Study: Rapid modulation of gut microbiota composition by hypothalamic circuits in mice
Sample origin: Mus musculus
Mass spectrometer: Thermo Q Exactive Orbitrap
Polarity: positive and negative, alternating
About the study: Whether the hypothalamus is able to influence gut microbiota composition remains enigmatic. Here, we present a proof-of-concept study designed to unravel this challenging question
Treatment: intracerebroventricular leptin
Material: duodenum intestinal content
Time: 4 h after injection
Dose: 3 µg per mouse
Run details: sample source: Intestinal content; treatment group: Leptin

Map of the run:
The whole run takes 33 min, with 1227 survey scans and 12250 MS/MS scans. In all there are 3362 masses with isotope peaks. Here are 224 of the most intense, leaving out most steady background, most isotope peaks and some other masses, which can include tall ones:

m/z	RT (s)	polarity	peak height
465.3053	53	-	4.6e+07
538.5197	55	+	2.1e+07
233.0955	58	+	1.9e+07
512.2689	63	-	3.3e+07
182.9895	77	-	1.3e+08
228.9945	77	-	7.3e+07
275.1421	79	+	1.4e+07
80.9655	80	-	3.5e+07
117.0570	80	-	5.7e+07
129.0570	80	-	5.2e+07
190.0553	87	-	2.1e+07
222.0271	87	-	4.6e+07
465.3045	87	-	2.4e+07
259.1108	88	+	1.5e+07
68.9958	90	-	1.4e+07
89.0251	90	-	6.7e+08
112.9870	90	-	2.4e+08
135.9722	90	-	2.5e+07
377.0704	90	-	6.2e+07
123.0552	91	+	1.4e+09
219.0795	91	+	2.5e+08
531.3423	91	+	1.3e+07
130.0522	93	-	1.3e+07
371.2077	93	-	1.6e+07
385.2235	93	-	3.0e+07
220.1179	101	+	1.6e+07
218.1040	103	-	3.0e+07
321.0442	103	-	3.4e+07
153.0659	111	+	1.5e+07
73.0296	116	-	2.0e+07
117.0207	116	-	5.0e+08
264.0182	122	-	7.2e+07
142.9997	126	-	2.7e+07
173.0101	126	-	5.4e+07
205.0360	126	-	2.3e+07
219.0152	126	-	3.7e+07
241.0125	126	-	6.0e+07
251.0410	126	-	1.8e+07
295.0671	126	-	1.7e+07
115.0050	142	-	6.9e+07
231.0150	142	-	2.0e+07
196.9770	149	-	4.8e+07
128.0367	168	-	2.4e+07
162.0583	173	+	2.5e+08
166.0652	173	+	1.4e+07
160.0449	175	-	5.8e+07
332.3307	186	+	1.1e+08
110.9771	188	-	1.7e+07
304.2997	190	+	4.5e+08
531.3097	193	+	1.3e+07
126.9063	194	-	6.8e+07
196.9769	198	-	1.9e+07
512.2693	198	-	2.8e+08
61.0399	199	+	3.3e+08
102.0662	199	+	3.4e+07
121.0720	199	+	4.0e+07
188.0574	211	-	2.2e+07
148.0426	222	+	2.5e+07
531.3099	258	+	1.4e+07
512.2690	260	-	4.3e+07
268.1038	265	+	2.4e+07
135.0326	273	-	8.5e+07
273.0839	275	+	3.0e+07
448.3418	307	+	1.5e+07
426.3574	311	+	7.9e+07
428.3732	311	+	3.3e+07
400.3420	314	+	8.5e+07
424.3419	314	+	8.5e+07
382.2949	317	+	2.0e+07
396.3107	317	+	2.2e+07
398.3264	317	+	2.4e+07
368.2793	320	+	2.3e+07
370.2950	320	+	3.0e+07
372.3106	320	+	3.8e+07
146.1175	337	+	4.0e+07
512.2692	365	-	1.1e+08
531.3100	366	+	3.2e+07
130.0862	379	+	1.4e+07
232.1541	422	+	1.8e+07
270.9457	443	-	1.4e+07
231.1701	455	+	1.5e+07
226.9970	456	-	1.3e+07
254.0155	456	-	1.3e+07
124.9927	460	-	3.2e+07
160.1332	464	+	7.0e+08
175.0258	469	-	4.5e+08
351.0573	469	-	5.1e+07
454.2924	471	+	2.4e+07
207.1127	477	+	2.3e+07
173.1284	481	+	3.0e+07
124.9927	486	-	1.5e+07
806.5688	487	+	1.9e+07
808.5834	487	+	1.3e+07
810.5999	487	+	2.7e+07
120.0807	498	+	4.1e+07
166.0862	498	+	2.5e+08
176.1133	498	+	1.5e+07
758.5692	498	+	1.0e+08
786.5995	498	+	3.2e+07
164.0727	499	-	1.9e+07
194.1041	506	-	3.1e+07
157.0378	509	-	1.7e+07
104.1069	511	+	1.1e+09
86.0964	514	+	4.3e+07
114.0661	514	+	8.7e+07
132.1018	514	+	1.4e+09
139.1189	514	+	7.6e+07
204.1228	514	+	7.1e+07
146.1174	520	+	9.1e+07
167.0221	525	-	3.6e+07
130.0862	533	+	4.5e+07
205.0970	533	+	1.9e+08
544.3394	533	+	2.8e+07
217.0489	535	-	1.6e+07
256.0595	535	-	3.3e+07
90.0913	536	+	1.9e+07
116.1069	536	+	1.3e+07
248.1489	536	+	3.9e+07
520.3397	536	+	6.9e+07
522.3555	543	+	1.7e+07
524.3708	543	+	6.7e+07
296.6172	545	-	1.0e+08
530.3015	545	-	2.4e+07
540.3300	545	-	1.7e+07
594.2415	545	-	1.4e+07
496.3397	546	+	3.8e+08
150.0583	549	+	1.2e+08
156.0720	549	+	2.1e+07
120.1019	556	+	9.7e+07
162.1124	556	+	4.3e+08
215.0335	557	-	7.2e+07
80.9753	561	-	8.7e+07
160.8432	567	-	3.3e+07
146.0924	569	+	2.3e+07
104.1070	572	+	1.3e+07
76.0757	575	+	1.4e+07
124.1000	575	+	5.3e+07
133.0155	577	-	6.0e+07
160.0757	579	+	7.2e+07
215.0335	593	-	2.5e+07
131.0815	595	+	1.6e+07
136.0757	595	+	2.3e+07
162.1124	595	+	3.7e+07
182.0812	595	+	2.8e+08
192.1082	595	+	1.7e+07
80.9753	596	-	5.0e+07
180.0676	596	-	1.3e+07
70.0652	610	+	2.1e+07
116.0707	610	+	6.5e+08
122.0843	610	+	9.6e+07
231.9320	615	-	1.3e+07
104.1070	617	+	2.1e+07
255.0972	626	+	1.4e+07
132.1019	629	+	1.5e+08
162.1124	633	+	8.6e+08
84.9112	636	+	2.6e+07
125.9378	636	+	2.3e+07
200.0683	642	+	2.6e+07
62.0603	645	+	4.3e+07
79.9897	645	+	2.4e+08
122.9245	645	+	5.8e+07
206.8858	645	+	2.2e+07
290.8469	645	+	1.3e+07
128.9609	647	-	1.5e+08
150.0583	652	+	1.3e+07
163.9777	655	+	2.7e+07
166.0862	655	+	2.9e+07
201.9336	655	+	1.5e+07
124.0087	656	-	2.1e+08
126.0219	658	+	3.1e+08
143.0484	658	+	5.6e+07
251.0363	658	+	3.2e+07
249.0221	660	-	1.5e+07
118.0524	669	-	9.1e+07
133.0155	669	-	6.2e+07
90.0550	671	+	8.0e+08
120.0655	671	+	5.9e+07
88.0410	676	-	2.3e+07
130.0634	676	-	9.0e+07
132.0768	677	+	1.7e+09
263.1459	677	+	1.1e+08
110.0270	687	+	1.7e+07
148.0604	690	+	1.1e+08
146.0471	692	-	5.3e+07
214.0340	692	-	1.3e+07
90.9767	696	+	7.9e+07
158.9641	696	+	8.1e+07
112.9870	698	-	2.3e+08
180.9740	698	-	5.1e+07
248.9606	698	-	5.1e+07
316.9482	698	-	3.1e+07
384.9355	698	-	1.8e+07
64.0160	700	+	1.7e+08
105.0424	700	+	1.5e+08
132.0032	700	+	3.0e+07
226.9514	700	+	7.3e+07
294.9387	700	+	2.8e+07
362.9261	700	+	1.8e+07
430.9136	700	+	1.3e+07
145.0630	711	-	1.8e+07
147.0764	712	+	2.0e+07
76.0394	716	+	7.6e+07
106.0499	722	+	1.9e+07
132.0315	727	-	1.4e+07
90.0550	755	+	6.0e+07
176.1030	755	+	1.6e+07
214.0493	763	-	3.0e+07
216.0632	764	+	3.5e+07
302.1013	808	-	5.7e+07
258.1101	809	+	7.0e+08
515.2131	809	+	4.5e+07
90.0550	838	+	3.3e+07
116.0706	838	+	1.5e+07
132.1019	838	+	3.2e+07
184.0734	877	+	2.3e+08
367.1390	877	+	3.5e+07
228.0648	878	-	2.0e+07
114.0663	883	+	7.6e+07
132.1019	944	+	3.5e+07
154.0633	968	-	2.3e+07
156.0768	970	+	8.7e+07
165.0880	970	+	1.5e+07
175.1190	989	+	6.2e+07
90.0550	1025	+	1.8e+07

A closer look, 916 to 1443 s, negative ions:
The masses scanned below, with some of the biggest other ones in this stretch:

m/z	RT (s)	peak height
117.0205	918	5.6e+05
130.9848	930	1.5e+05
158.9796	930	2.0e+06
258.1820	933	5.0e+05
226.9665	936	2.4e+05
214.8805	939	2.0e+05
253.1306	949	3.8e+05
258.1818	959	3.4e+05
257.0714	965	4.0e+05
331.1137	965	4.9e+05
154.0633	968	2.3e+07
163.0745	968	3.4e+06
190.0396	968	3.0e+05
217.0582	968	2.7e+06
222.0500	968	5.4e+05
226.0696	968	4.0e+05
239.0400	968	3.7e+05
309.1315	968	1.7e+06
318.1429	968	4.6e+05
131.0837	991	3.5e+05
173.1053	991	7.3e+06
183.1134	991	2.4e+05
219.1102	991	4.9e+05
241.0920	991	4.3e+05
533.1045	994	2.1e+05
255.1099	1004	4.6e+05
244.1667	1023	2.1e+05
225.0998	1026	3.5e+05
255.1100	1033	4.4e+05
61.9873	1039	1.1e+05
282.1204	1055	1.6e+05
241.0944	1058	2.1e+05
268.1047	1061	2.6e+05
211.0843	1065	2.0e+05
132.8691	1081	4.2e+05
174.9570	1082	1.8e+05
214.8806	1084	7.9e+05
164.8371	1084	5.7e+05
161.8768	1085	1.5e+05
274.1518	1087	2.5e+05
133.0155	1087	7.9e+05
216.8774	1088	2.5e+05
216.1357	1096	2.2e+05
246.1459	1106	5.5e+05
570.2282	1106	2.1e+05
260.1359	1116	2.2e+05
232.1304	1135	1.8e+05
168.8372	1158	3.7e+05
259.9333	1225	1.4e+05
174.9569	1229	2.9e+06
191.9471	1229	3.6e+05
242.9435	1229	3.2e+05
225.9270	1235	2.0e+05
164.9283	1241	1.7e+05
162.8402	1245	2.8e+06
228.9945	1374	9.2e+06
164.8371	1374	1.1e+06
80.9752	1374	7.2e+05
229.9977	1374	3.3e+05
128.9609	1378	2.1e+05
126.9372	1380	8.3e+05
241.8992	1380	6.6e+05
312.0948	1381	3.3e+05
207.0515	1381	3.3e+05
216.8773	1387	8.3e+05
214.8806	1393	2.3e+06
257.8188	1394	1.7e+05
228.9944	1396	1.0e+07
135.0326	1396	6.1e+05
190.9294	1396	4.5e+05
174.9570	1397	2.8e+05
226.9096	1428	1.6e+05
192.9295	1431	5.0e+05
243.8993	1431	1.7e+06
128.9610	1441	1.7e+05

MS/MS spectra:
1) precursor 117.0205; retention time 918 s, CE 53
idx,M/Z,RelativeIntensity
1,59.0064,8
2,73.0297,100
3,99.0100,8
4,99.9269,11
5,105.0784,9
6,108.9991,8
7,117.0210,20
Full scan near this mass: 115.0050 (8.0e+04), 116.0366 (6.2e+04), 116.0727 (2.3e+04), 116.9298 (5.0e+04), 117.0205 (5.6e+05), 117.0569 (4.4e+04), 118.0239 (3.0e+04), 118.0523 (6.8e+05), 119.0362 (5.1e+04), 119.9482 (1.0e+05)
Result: Neutral losses: CO2 to 73.0297. By mass alone: 73.0297 C3H5O2-.

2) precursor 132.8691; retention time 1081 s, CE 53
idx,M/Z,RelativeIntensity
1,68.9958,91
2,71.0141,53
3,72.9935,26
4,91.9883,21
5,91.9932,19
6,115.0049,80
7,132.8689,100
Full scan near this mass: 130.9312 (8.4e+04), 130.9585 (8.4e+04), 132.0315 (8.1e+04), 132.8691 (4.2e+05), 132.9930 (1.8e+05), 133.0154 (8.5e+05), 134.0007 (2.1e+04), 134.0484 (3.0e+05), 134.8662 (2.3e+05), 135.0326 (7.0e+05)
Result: No annotation. The spectrum may be mixed.

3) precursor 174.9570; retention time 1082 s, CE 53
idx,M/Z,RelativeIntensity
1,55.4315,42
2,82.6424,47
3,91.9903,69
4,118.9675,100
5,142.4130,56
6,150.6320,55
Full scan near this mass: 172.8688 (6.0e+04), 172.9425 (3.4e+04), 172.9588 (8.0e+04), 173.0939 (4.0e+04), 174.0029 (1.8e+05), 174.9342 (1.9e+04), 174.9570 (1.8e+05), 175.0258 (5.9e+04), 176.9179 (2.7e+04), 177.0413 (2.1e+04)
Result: Reads as inorganic or metal-containing ion. A better scan would help confirm this. (p = 0.78)

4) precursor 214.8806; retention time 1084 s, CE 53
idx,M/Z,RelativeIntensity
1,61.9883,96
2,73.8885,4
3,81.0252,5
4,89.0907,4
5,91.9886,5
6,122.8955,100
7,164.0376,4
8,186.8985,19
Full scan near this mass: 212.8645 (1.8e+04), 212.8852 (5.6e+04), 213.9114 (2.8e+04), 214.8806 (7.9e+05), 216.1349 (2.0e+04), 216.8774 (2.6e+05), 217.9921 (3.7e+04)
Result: Reads as inorganic or metal-containing ion. (p = 0.80)

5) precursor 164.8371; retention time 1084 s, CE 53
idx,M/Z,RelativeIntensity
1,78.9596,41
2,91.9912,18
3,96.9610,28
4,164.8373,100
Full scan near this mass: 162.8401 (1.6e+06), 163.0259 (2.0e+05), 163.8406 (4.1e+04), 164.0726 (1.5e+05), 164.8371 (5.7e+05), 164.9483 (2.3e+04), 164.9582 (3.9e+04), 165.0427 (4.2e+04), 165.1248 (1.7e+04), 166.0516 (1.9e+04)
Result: Reads as inorganic or metal-containing ion. A better scan would help confirm this. (p = 0.78)

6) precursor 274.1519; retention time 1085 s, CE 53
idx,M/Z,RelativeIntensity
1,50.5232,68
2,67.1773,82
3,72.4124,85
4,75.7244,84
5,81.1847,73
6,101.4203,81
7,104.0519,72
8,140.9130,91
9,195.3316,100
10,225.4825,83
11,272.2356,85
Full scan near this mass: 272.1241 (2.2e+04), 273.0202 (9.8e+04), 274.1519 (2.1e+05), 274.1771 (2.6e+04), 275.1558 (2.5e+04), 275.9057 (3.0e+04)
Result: Best ion formula, uncertain: C10H20N5O4-. A better scan would help confirm this. Some main peaks are unassigned, so the spectrum may be mixed.

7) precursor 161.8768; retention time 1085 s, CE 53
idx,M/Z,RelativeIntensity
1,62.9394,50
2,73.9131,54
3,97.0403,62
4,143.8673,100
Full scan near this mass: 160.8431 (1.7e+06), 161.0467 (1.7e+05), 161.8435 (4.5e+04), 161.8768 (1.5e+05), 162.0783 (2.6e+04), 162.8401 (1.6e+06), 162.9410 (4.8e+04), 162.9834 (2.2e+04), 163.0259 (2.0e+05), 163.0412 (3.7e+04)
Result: Reads as inorganic or metal-containing ion. (p = 0.65)

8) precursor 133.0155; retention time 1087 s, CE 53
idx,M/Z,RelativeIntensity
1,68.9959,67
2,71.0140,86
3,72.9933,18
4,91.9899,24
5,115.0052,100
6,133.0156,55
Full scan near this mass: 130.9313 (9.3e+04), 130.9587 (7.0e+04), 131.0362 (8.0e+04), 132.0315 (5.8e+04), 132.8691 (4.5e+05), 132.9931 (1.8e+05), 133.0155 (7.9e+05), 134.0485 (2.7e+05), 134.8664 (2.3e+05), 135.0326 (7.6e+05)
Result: Best ion formula, uncertain: C5HN4O-. A better scan would help confirm this.

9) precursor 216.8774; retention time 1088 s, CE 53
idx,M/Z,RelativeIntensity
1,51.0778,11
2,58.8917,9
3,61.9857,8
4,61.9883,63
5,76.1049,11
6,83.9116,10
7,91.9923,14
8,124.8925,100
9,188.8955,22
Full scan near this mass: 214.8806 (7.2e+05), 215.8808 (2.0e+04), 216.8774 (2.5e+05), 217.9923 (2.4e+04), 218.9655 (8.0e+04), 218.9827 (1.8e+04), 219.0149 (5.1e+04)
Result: Reads as inorganic or metal-containing ion. A better scan would help confirm this. (p = 0.78)

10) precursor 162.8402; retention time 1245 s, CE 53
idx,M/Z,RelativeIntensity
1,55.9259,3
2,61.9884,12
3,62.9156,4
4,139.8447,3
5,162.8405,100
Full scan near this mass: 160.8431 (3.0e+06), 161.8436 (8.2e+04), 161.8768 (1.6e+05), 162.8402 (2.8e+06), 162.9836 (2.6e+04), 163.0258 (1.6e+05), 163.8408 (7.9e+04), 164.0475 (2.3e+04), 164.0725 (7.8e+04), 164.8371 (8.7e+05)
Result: Reads as inorganic or metal-containing ion. (p = 0.65)

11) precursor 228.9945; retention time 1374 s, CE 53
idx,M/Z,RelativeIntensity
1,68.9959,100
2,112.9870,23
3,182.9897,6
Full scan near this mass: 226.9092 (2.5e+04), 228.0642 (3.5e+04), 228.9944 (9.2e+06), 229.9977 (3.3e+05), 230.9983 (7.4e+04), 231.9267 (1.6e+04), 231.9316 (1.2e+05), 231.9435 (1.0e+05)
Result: Best ion formula, uncertain: C4H3F6O4-. (p = 0.84).
Fragment ions: 68.9959: CF3- | 182.9897: C3HF6O2- loss of CH2O2

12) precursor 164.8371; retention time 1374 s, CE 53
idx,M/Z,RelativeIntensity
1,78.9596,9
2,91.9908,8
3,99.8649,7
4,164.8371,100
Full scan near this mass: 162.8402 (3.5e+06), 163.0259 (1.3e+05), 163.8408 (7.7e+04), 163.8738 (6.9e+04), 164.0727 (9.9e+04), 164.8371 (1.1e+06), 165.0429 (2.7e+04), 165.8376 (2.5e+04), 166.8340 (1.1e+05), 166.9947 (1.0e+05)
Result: Reads as inorganic or metal-containing ion. A better scan would help confirm this. (p = 0.78)

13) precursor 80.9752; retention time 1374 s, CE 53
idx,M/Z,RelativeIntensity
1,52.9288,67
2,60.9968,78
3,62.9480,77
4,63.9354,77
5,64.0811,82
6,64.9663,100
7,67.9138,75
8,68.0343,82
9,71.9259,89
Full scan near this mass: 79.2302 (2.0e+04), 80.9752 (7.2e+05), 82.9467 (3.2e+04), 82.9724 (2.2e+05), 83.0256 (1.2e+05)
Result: Reads as inorganic or metal-containing ion. (p = 0.65)

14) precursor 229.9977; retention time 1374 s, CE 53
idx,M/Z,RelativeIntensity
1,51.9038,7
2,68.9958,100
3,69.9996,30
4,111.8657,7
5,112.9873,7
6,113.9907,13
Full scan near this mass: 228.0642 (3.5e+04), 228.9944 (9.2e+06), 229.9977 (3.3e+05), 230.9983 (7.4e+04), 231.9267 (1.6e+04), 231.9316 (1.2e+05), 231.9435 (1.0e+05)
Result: Best ion formula, uncertain: C4H3F6O4-. The selected precursor is its M+1 isotope peak. (p = 0.80)

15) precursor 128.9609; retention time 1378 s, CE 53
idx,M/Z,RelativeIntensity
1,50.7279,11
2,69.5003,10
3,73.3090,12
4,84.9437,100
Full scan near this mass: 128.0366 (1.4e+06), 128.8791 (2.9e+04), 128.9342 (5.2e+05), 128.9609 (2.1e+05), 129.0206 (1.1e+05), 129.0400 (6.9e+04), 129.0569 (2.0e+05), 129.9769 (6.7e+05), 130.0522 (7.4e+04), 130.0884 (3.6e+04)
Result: Reads as inorganic or metal-containing ion. A better scan would help confirm this. (p = 0.78) The spectrum may be mixed.

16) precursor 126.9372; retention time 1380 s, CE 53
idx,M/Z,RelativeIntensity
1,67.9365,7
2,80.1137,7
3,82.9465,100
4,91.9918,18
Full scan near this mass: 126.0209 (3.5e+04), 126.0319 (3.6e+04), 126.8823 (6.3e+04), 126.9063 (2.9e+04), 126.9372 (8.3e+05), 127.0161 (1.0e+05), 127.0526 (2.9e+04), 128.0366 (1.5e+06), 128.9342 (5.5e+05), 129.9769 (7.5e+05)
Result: Reads as inorganic or metal-containing ion. (p = 0.65)

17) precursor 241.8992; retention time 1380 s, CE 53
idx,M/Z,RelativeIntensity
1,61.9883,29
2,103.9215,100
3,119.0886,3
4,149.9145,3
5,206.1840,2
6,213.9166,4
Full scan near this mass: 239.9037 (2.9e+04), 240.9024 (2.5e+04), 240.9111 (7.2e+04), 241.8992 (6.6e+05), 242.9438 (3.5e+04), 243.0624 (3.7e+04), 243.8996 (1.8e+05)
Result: Reads as inorganic or metal-containing ion. (p = 0.80)

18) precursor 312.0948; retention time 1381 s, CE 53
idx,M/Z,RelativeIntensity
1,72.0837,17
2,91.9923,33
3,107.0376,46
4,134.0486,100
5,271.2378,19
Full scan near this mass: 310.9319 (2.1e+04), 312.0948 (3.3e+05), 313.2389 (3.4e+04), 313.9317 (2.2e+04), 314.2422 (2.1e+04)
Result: [M+HCOO]- of C10H13N5O4; best candidate, uncertain: Adenosine, Nc1ncnc2c1ncn2C1OC(CO)C(O)C1O. (p = 0.67).
Fragment ions: 107.0376: C6H5NO-• | 134.0486: C7H6N2O-•
Chance of each structure for C10H13N5O4 [M+HCOO]-: 0.67 Adenosine, Nc1ncnc2c1ncn2C1OC(CO)C(O)C1O | 0.33 not listed

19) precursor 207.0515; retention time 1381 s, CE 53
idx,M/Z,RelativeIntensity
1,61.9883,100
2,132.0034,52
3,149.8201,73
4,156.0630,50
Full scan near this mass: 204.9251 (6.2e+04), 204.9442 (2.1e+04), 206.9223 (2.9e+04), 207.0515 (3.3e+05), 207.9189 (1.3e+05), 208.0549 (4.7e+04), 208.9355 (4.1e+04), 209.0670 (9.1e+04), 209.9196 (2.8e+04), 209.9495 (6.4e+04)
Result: Best ion formula, uncertain: C7H11O7-. A better scan would help confirm this. Some main peaks are unassigned, so the spectrum may be mixed.

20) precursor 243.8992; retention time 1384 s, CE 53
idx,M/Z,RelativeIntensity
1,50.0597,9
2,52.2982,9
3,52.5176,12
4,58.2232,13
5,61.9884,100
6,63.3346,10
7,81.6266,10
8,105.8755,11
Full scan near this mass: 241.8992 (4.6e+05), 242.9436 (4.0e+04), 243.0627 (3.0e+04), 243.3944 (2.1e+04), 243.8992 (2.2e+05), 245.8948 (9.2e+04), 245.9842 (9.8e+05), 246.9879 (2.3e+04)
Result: Reads as inorganic or metal-containing ion. A better scan would help confirm this. (p = 0.78)

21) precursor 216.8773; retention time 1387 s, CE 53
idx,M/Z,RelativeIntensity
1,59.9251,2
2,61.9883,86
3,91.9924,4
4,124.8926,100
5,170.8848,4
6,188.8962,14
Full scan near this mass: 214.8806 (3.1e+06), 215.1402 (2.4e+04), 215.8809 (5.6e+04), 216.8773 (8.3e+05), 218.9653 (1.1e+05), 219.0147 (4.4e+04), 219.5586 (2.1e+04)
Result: Reads as inorganic or metal-containing ion. (p = 0.80)

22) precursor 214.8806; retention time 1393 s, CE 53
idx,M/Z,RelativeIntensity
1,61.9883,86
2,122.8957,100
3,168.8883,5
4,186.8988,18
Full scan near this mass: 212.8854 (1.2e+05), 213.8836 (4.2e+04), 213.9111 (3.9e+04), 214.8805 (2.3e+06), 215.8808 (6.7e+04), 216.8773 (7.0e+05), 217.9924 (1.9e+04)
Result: Reads as inorganic or metal-containing ion. (p = 0.80)

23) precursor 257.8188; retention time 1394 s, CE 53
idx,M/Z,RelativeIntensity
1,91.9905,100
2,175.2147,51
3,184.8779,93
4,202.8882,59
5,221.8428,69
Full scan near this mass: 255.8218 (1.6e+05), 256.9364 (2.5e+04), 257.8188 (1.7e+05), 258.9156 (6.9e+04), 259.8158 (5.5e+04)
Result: Reads as inorganic or metal-containing ion. (p = 0.80)

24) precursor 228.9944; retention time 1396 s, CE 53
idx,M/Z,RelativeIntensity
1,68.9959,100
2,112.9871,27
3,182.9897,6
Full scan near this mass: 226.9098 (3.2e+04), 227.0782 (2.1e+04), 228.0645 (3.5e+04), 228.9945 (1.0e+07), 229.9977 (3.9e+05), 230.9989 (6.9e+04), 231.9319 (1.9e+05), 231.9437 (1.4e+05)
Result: Best ion formula, uncertain: C4H3F6O4-. (p = 0.84).
Fragment ions: 68.9959: CF3- | 182.9897: C3HF6O2- loss of CH2O2

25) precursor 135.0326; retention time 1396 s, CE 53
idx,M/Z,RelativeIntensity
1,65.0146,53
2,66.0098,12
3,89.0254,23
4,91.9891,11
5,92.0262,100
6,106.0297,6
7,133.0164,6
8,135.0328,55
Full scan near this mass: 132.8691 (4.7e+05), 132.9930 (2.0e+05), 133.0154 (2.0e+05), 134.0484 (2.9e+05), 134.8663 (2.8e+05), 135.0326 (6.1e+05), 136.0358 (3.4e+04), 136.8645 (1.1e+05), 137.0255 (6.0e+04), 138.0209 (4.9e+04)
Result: Neutral losses: HNCO to 92.0262. By mass alone: 106.0297 C6H4NO-.

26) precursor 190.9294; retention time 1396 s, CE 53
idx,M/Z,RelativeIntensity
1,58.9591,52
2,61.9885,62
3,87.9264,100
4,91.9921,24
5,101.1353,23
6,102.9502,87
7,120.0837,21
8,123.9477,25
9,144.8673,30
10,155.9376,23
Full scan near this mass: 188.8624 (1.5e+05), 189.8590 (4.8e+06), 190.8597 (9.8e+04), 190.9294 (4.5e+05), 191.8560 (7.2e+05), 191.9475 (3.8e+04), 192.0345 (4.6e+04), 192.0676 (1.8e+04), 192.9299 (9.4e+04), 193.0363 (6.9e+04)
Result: Reads as inorganic or metal-containing ion. (p = 0.80)

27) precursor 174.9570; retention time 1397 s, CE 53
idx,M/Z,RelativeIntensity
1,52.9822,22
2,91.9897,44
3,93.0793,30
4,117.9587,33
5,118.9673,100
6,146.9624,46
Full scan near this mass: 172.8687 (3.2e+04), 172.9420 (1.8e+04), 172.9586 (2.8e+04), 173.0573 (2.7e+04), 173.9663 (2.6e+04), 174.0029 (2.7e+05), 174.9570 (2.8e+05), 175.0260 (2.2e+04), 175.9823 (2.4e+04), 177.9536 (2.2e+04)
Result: Reads as inorganic or metal-containing ion. (p = 0.65)

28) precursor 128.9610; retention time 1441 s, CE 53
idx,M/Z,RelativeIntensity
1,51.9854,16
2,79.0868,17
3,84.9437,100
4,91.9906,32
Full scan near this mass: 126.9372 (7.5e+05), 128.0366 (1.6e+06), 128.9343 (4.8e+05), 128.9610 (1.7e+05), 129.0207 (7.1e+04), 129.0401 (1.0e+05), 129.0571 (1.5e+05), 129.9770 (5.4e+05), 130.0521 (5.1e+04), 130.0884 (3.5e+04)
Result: Reads as inorganic or metal-containing ion. A better scan would help confirm this. (p = 0.78) The spectrum may be mixed.

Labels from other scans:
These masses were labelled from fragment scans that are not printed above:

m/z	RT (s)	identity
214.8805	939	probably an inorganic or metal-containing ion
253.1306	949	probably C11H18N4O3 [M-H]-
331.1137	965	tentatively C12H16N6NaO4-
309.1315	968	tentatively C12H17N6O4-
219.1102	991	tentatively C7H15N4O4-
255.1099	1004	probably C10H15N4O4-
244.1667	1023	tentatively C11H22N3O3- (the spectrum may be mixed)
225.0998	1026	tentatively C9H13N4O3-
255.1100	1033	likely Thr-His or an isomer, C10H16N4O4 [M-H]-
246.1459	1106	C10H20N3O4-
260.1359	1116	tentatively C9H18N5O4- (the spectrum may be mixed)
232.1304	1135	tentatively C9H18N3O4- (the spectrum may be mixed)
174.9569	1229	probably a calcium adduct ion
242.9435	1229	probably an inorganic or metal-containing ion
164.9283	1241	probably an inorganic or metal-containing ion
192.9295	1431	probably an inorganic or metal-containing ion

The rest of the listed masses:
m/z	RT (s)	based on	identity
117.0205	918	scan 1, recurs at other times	unknown (perhaps background, or a peak's tail)
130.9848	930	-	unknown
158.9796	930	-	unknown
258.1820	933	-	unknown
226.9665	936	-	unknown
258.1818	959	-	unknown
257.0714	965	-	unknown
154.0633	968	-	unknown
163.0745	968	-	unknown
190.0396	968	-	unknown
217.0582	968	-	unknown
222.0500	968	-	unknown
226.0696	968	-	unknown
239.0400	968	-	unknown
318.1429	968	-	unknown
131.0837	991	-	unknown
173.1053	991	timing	probably [M-H]- of the molecule that gives 219.1102 (tentatively C6H14N4O2)
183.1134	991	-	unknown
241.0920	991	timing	probably [M-H+HCOONa]- of the molecule that gives 219.1102 (tentatively C6H14N4O2)
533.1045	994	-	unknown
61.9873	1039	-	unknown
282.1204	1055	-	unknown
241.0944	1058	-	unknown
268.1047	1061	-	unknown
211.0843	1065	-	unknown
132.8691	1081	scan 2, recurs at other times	unknown (perhaps background, or a peak's tail)
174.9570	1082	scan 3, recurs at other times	probably an inorganic or metal-containing ion (perhaps background, or a peak's tail)
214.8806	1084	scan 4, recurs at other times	probably an inorganic or metal-containing ion (perhaps background, or a peak's tail)
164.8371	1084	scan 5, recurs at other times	probably an inorganic or metal-containing ion (perhaps background, or a peak's tail)
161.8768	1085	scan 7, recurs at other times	probably an inorganic or metal-containing ion (perhaps background, or a peak's tail)
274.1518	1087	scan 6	tentatively C10H20N5O4- (the spectrum may be mixed)
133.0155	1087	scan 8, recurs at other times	tentatively C5HN4O- (perhaps background, or a peak's tail)
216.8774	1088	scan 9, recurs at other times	probably an inorganic or metal-containing ion (perhaps background, or a peak's tail)
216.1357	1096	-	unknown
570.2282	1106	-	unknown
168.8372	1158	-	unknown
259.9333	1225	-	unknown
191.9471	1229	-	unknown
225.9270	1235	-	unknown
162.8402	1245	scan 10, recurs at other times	probably an inorganic or metal-containing ion (perhaps background, or a peak's tail)
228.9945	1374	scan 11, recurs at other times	tentatively C4H3F6O4- (perhaps background, or a peak's tail)
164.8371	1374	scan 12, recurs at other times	probably an inorganic or metal-containing ion (perhaps background, or a peak's tail)
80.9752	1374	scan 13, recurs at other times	probably an inorganic or metal-containing ion (perhaps background, or a peak's tail)
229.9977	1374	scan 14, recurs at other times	perhaps an isotope peak of C4H3F6O4- (perhaps background, or a peak's tail)
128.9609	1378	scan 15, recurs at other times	probably an inorganic or metal-containing ion (perhaps background, or a peak's tail)
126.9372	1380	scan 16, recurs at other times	probably an inorganic or metal-containing ion (perhaps background, or a peak's tail)
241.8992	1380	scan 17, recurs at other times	probably an inorganic or metal-containing ion (perhaps background, or a peak's tail)
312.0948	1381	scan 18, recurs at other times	tentatively Adenosine, C10H13N5O4 [M+HCOO]- (perhaps background, or a peak's tail)
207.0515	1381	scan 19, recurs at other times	tentatively C7H11O7- (the spectrum may be mixed) (perhaps background, or a peak's tail)
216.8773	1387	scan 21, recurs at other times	probably an inorganic or metal-containing ion (perhaps background, or a peak's tail)
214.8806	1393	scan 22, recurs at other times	probably an inorganic or metal-containing ion (perhaps background, or a peak's tail)
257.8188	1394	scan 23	probably an inorganic or metal-containing ion
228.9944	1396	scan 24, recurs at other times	tentatively C4H3F6O4- (perhaps background, or a peak's tail)
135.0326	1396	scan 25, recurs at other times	unknown (perhaps background, or a peak's tail)
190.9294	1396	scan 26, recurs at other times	probably an inorganic or metal-containing ion (perhaps background, or a peak's tail)
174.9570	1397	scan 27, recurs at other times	probably an inorganic or metal-containing ion (perhaps background, or a peak's tail)
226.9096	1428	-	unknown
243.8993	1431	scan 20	probably an inorganic or metal-containing ion
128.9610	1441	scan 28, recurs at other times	probably an inorganic or metal-containing ion (perhaps background, or a peak's tail)

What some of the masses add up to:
- At 991 s, 3 masses probably come from one molecule, C6H14N4O2: 219.1102 [M+HCOO]-, 173.1053 [M-H]- and 241.0920 [M-H+HCOONa]-.